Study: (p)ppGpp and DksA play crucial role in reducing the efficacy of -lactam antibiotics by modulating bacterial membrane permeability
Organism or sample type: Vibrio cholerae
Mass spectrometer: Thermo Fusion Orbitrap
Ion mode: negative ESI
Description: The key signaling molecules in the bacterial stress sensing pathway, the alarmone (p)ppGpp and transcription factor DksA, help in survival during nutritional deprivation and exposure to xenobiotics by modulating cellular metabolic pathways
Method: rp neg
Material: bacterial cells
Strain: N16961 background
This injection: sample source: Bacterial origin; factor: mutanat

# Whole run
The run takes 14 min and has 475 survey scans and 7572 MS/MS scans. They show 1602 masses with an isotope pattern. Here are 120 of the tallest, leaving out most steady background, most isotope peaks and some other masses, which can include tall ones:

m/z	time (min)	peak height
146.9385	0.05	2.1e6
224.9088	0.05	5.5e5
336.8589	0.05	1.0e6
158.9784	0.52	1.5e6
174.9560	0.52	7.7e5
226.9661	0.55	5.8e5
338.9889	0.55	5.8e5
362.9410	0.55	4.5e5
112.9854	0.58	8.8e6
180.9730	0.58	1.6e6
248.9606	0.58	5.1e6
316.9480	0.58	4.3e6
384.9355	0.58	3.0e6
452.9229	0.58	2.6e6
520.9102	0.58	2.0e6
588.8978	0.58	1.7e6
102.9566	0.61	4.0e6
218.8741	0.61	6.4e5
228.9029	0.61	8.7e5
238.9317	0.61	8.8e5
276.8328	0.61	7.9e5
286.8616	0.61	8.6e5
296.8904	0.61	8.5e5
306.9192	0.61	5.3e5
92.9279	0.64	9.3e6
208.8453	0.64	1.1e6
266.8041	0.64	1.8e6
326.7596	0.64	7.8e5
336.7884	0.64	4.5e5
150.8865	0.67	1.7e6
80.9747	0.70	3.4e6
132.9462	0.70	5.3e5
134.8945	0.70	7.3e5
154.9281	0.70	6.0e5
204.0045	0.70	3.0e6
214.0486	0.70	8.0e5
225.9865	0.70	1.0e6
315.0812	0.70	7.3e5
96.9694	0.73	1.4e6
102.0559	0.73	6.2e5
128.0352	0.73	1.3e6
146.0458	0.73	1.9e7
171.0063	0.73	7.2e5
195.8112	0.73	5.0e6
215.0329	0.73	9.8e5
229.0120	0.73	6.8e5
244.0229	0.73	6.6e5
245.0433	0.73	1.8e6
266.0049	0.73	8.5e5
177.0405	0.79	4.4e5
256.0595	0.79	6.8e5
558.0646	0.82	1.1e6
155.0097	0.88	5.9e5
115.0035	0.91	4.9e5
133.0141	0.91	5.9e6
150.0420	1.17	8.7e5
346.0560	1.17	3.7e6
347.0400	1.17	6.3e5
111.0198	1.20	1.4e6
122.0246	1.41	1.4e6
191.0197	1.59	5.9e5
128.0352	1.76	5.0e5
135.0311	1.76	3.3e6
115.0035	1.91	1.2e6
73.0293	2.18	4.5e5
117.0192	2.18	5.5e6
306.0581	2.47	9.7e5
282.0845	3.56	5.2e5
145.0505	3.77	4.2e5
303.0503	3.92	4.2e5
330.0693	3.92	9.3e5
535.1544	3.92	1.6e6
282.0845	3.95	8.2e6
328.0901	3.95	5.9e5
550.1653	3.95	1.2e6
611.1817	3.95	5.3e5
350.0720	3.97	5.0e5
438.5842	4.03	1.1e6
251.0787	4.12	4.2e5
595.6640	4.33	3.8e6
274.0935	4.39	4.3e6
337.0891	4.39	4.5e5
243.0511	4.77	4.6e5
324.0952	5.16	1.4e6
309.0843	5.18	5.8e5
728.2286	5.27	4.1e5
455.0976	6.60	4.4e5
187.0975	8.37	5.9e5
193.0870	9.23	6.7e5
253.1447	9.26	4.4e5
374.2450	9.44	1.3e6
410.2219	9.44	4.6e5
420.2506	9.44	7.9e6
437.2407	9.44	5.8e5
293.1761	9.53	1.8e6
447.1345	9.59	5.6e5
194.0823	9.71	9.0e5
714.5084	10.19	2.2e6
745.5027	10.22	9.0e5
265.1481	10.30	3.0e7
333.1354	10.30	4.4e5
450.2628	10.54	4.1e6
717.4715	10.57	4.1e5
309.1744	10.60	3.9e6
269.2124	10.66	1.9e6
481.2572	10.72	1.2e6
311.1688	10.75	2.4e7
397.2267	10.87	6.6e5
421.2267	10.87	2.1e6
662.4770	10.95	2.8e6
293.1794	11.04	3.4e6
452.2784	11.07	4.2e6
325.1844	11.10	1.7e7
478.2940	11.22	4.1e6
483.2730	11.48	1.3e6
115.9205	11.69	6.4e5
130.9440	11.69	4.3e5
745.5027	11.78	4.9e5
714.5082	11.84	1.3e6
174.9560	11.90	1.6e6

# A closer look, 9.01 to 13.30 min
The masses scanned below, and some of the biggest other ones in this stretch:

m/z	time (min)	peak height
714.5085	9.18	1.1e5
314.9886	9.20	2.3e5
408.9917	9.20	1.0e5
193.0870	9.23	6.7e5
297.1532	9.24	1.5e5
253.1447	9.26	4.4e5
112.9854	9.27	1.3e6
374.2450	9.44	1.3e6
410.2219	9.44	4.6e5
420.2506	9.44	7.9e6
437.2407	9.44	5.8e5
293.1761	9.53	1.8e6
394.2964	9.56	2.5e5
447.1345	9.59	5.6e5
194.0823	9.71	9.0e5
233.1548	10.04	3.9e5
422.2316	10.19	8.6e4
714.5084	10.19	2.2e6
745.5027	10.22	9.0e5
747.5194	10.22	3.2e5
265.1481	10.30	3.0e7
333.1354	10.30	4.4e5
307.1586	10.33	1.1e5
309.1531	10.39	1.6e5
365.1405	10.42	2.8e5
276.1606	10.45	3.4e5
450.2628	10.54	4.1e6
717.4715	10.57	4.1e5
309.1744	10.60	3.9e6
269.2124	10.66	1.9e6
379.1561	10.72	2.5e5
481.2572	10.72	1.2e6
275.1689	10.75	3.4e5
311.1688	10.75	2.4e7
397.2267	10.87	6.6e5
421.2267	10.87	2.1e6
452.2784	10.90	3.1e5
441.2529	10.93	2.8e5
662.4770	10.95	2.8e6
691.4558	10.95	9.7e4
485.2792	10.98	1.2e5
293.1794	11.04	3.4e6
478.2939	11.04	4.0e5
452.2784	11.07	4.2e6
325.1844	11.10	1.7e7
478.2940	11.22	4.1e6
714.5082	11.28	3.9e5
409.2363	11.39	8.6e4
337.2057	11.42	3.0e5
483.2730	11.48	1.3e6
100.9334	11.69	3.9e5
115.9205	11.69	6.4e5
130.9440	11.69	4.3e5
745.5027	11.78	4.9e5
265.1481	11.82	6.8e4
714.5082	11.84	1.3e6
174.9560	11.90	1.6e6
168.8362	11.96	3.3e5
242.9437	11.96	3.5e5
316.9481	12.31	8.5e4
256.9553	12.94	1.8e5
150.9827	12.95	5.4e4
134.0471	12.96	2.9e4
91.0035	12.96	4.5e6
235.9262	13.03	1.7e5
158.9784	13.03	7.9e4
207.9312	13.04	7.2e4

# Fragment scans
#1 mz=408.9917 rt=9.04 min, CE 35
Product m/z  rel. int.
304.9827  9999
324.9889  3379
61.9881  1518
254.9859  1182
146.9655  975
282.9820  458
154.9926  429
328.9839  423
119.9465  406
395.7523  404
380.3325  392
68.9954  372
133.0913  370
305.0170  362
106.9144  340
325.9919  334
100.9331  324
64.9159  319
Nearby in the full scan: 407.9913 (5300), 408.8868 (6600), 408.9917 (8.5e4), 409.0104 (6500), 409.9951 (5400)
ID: Likely inorganic or metal-containing ion.

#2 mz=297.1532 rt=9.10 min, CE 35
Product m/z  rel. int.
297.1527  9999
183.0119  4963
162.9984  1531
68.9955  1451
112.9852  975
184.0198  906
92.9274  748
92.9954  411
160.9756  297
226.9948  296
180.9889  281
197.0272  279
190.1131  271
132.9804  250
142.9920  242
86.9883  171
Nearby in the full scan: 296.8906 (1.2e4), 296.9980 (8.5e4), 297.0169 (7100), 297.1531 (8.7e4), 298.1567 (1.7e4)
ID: Ion C16H25O3S-, likely [M-H]- of C16H26O3S; structure open. Class: Benzene and substituted derivatives.
Candidates for C16H26O3S [M-H]-, with the chance of each:
0.06 4-decan-2-ylbenzenesulfonic acid, CCCCCCCCC(C)c1ccc(S(=O)(=O)O)cc1
0.04 4-decan-3-ylbenzenesulfonic acid, CCCCCCCC(CC)c1ccc(S(=O)(=O)O)cc1
0.90 not listed
Peak assignments:
m/z 297.1527 C16H25O3S- precursor
m/z 197.0272 C9H9O3S-
m/z 184.0198 C8H8O3S-•
m/z 183.0119 C8H7O3S-

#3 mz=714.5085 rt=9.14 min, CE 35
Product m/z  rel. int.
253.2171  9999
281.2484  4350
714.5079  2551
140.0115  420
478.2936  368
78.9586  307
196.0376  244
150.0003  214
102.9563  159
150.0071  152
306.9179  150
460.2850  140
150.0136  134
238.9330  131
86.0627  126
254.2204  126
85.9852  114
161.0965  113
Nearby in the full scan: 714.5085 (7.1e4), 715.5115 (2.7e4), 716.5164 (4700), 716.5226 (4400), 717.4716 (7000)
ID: PE 16:1_18:1, C39H74NO8P, [M-H]-; phosphatidylethanolamine by its class-specific fragments. Chain lengths come from the fragments; sn-positions and double-bond positions are open.
Peak assignments:
m/z 714.5079 C39H73NO8P- precursor
m/z 281.2484 C18H33O2-
m/z 253.2171 C16H29O2-
m/z 140.0115 C2H7NO4P-

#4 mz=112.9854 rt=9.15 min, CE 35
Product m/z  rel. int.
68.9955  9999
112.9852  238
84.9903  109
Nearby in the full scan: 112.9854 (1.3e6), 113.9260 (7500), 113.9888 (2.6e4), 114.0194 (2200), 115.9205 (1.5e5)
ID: Likely Trifluoroacetic acid, O=C(O)C(F)(F)F (C2HF3O2, [M-H]-).
Candidates for C2HF3O2 [M-H]-, with the chance of each:
0.81 Trifluoroacetic acid, O=C(O)C(F)(F)F
0.19 not listed
Peak assignments:
m/z 112.9852 C2F3O2- precursor
m/z 68.9955 CF3- (CO2 lost)

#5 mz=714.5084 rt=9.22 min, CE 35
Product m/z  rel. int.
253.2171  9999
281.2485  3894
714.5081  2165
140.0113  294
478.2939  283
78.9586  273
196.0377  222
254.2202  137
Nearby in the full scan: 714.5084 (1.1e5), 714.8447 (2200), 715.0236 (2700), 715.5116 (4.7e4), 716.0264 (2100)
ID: Level 3: PE 16:1_18:1 | C39H74NO8P | [M-H]-.
Peak assignments:
m/z 714.5081 C39H73NO8P- precursor
m/z 281.2485 C18H33O2-
m/z 253.2171 C16H29O2-

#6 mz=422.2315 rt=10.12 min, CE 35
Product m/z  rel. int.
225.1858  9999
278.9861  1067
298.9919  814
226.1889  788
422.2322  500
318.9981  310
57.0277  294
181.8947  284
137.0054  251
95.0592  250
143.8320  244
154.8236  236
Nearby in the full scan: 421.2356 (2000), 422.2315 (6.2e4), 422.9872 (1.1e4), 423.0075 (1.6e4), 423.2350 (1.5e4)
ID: Ranked ion formulas (unconfirmed): C19H37NO7P-, score 0.47.

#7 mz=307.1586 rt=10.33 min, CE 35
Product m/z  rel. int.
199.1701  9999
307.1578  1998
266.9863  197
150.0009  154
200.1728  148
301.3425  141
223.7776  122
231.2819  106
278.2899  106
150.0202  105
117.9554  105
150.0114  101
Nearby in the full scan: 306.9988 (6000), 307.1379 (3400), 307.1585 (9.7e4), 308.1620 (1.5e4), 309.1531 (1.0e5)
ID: Ion C14H27O5S-, likely [M-H]- of C14H28O5S; structure open.
Candidates for C14H28O5S [M-H]-, with the chance of each:
0.48 2-dodecanoyloxyethanesulfonic acid, CCCCCCCCCCCC(=O)OCCS(=O)(=O)O
0.52 not listed
Peak assignments:
m/z 307.1578 C14H27O5S- precursor
m/z 199.1701 C12H23O2-

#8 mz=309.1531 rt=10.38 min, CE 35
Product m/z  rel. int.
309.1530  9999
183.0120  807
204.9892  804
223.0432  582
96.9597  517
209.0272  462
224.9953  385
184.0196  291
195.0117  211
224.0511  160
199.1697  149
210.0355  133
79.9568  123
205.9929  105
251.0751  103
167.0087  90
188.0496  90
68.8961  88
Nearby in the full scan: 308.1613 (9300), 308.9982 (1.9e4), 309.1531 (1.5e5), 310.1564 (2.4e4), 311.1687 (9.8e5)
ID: Ion C17H25O3S-, likely [M-H]- of C17H26O3S; structure open.
Candidates for C17H26O3S [M-H]-, with the chance of each:
0.40 CCCCCCC1CCC(C)c2ccc(S(=O)(=O)O)cc21
0.04 CCCCCCC1CCC(C)c2cc(S(=O)(=O)O)ccc21 (in silico)
0.56 not listed
Peak assignments:
m/z 309.1530 C17H25O3S- precursor
m/z 251.0751 C13H15O3S- (C4H10 lost)
m/z 224.0511 C11H12O3S-•
m/z 223.0432 C11H11O3S- (C6H14 lost)
m/z 210.0355 C10H10O3S-•
m/z 209.0272 C10H9O3S-
m/z 195.0117 C9H7O3S-
m/z 184.0196 C8H8O3S-•
m/z 183.0120 C8H7O3S-

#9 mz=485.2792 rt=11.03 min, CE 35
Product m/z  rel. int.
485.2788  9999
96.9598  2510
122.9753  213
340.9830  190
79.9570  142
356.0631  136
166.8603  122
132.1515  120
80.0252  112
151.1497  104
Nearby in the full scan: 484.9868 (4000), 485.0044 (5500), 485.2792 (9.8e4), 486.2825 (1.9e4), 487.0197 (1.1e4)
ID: Ion C22H45O9S-, likely [M-H]- of C22H46O9S; structure open.
Candidates for C22H46O9S [M-H]-, with the chance of each:
0.51 C12-alkyl-5-ethoxy-sulfate, CCCCCCCCCCCCOCCOCCOCCOCCOCCOS(=O)(=O)O
0.49 not listed
Peak assignments:
m/z 485.2788 C22H45O9S- precursor
m/z 151.1497 C11H19-
m/z 122.9753 C2H3O4S-
m/z 96.9598 HO4S-

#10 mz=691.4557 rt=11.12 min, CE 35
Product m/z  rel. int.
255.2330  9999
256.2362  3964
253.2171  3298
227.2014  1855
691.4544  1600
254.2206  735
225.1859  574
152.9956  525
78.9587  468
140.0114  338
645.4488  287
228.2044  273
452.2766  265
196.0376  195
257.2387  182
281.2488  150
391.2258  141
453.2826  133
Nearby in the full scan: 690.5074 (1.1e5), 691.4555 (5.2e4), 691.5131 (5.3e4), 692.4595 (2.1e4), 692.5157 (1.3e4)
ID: The ion is C36H68O10P-. Class: Glycerophospholipids.
Peak assignments:
m/z 691.4544 C36H68O10P- precursor
m/z 255.2330 C16H31O2-
m/z 253.2171 C16H29O2-
m/z 227.2014 C14H27O2-
m/z 225.1859 C14H25O2-
m/z 152.9956 C3H6O5P-
m/z 78.9587 O3P-

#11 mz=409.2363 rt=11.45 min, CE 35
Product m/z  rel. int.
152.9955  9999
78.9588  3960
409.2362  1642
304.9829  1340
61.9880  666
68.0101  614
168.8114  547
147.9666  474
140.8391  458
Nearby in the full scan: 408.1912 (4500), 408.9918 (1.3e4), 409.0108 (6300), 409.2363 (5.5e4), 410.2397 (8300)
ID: The ion is C19H38O7P-. Class: Glycerophospholipids. May be an in-source fragment.
Peak assignments:
m/z 409.2362 C19H38O7P- precursor
m/z 152.9955 C3H6O5P-
m/z 78.9588 O3P-

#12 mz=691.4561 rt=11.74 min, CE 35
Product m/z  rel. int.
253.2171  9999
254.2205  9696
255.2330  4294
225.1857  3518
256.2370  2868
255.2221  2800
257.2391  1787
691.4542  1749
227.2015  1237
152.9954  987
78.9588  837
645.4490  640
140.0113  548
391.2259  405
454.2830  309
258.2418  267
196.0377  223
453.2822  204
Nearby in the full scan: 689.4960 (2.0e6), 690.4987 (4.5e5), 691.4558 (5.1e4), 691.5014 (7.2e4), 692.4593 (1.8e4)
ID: The ion is C36H68O10P-.
Peak assignments:
m/z 691.4542 C36H68O10P- precursor
m/z 645.4490 C35H66O8P- (CH2O2 lost)
m/z 391.2259 C19H36O6P-
m/z 255.2330 C16H31O2-
m/z 253.2171 C16H29O2-
m/z 227.2015 C14H27O2-
m/z 225.1857 C14H25O2-
m/z 152.9954 C3H6O5P-
m/z 78.9588 O3P-

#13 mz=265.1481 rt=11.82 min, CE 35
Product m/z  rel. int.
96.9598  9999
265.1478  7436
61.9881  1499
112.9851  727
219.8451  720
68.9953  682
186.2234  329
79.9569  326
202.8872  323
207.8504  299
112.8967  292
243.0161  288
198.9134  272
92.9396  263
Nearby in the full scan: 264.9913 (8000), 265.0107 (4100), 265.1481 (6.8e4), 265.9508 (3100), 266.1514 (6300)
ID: The ion is C12H25O4S-.
Peak assignments:
m/z 265.1478 C12H25O4S- precursor
m/z 96.9598 HO4S-

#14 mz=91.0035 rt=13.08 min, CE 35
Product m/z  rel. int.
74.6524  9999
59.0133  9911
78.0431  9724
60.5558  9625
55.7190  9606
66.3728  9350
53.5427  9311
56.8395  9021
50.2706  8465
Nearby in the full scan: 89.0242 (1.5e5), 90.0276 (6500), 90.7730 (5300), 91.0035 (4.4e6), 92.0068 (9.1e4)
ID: Likely inorganic or metal-containing ion. A better scan would help confirm this.

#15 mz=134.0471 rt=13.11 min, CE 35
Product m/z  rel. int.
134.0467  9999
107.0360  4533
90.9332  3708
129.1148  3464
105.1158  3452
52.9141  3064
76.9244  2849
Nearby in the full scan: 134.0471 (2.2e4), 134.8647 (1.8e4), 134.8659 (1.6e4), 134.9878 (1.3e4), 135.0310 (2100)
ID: Best ion formula, uncertain: C5H4N5-. A better scan would help confirm this. Much of the strong signal is not assigned to this ion.

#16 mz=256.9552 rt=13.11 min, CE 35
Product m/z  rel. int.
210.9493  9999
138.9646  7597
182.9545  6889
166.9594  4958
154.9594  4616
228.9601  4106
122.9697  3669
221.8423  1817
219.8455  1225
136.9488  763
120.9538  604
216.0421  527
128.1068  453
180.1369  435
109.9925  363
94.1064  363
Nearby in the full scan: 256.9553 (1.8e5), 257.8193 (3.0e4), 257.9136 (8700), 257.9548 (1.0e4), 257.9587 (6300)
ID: Likely inorganic or metal-containing ion.

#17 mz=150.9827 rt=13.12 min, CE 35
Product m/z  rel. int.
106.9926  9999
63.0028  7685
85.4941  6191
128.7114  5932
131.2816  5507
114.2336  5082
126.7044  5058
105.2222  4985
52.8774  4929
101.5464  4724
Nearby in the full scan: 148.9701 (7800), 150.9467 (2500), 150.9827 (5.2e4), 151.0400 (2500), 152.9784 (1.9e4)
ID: Best ion formula, uncertain: C2H3N2O4S-. Much of the strong signal is not assigned to this ion.

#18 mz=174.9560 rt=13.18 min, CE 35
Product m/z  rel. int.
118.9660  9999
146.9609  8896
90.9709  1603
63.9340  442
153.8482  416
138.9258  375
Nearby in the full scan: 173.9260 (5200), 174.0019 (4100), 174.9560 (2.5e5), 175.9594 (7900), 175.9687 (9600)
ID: Reads as calcium adduct ion (CaC3H3O6-).

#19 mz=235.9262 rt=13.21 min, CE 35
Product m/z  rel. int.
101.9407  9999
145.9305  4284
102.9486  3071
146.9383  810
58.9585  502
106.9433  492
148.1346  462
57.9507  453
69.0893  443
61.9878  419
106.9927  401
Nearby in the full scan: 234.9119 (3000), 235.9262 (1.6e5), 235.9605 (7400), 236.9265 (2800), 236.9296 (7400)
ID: Likely inorganic or metal-containing ion.

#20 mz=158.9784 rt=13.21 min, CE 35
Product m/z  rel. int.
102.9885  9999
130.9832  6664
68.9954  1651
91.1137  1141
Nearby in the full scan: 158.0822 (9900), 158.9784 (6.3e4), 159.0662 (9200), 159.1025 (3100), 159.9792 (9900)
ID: Reads as magnesium adduct ion (MgC3H3O6-). A better scan would help confirm this.

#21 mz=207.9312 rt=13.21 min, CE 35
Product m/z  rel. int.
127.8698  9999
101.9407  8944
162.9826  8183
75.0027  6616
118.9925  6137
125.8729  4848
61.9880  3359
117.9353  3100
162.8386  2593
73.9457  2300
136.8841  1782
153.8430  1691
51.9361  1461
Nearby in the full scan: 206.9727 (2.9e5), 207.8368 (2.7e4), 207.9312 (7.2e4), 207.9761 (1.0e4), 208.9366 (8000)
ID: Likely inorganic or metal-containing ion.

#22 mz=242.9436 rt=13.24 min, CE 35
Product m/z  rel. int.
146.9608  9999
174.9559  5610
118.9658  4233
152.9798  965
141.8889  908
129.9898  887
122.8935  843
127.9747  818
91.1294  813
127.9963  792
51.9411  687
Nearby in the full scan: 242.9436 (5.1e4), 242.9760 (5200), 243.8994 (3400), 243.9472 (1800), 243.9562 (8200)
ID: Likely inorganic or metal-containing ion. A better scan would help confirm this.

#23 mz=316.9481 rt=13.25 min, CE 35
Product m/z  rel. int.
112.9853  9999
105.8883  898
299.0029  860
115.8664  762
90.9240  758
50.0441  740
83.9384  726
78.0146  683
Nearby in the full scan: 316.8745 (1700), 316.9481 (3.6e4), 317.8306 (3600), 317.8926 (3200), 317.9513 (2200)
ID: Likely inorganic or metal-containing ion.

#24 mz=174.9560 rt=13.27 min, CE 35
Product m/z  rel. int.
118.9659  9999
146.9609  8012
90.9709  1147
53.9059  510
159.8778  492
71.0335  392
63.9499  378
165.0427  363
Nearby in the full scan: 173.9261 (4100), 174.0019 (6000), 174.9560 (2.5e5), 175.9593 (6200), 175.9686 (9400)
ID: Reads as calcium adduct ion (CaC3H3O6-).

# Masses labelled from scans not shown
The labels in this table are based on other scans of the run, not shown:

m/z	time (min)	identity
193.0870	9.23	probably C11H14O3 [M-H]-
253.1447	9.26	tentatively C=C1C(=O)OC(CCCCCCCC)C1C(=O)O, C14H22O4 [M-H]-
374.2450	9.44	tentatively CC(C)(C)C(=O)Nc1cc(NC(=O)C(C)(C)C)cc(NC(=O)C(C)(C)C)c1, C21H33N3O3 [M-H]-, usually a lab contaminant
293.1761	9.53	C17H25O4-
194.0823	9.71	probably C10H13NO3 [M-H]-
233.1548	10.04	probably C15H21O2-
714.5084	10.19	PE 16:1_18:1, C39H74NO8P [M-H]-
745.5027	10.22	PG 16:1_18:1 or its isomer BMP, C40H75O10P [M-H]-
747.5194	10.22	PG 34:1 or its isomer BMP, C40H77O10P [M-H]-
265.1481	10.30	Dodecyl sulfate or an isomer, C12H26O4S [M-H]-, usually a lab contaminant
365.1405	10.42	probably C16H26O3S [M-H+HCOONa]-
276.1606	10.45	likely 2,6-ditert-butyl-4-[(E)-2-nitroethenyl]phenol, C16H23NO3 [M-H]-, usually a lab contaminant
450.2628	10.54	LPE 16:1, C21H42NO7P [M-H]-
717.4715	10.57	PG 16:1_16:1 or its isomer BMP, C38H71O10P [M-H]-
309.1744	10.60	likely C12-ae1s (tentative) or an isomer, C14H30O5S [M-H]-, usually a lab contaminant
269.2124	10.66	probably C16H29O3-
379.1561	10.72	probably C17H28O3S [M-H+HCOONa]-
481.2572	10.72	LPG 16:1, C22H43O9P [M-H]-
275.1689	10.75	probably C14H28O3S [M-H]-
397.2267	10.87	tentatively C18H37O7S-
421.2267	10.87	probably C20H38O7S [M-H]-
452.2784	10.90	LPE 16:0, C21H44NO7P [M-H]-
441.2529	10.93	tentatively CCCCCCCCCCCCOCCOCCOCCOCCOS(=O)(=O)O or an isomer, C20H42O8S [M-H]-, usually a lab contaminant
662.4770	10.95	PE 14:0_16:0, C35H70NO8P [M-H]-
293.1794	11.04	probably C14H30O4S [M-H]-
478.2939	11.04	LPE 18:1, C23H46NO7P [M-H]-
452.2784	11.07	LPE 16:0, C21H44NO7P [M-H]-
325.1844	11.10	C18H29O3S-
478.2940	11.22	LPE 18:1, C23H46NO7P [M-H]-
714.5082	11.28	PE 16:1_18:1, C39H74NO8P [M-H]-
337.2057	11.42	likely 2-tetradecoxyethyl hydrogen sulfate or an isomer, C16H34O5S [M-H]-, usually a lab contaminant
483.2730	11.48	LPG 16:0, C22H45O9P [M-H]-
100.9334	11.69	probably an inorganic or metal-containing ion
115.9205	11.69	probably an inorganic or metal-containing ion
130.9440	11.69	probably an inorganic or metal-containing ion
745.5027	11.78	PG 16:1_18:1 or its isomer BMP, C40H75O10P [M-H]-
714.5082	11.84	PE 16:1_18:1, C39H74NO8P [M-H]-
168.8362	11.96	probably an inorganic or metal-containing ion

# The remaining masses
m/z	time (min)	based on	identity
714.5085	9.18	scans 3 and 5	PE 16:1_18:1, C39H74NO8P [M-H]-
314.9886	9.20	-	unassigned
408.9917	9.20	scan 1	probably an inorganic or metal-containing ion
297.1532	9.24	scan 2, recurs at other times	probably C16H26O3S [M-H]- (perhaps background, or a peak's tail)
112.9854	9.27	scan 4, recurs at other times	likely Trifluoroacetic acid, C2HF3O2 [M-H]-, usually a lab contaminant (perhaps background, or a peak's tail)
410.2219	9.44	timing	probably [M+Cl]- of the molecule that gives 374.2450 (C21H33N3O3), usually a lab contaminant
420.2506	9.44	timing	probably [M+HCOO]- of the molecule that gives 374.2450 (C21H33N3O3), usually a lab contaminant
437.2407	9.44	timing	probably [M+NO3]- of the molecule that gives 374.2450 (C21H33N3O3), usually a lab contaminant
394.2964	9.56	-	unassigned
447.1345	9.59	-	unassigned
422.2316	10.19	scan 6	unassigned
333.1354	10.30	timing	probably [M-H+HCOONa]- of the molecule that gives 265.1481 (Dodecyl sulfate or an isomer), usually a lab contaminant
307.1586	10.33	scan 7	probably C14H28O5S [M-H]-
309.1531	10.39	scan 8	probably C17H26O3S [M-H]-
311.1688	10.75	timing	probably [M-H]- of the molecule that gives 379.1561 (C17H28O3S)
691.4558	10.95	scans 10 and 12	C36H68O10P-
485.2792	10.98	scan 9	probably C22H46O9S [M-H]-
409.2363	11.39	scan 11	C19H38O7P-
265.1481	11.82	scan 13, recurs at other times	C12H25O4S- (perhaps background, or a peak's tail)
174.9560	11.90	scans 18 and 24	probably a calcium adduct ion
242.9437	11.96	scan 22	probably an inorganic or metal-containing ion
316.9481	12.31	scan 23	probably an inorganic or metal-containing ion
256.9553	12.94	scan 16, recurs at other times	probably an inorganic or metal-containing ion (perhaps background, or a peak's tail)
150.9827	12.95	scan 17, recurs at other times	tentatively C2H3N2O4S- (the spectrum may be mixed) (perhaps background, or a peak's tail)
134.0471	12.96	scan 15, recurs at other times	tentatively C5H4N5- (the spectrum may be mixed) (perhaps background, or a peak's tail)
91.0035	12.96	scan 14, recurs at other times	probably an inorganic or metal-containing ion (perhaps background, or a peak's tail)
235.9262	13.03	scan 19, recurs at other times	probably an inorganic or metal-containing ion (perhaps background, or a peak's tail)
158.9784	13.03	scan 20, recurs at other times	probably a magnesium adduct ion (perhaps background, or a peak's tail)
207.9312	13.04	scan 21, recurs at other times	probably an inorganic or metal-containing ion (perhaps background, or a peak's tail)

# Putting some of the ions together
- At 9.44 min, 4 masses probably come from one molecule, tentatively CC(C)(C)C(=O)Nc1cc(NC(=O)C(C)(C)C)cc(NC(=O)C(C)(C)C)c1 (C21H33N3O3), usually a lab contaminant: 374.2450 [M-H]-, 420.2506 [M+HCOO]-, 410.2219 [M+Cl]- and 437.2407 [M+NO3]-.
- At 10.30 min, 2 masses probably come from one molecule, Dodecyl sulfate or an isomer (C12H26O4S), usually a lab contaminant: 265.1481 [M-H]- and 333.1354 [M-H+HCOONa]-.
- At 10.72 min, 2 masses probably come from one molecule, C17H28O3S: 379.1561 [M-H+HCOONa]- and 311.1688 [M-H]-.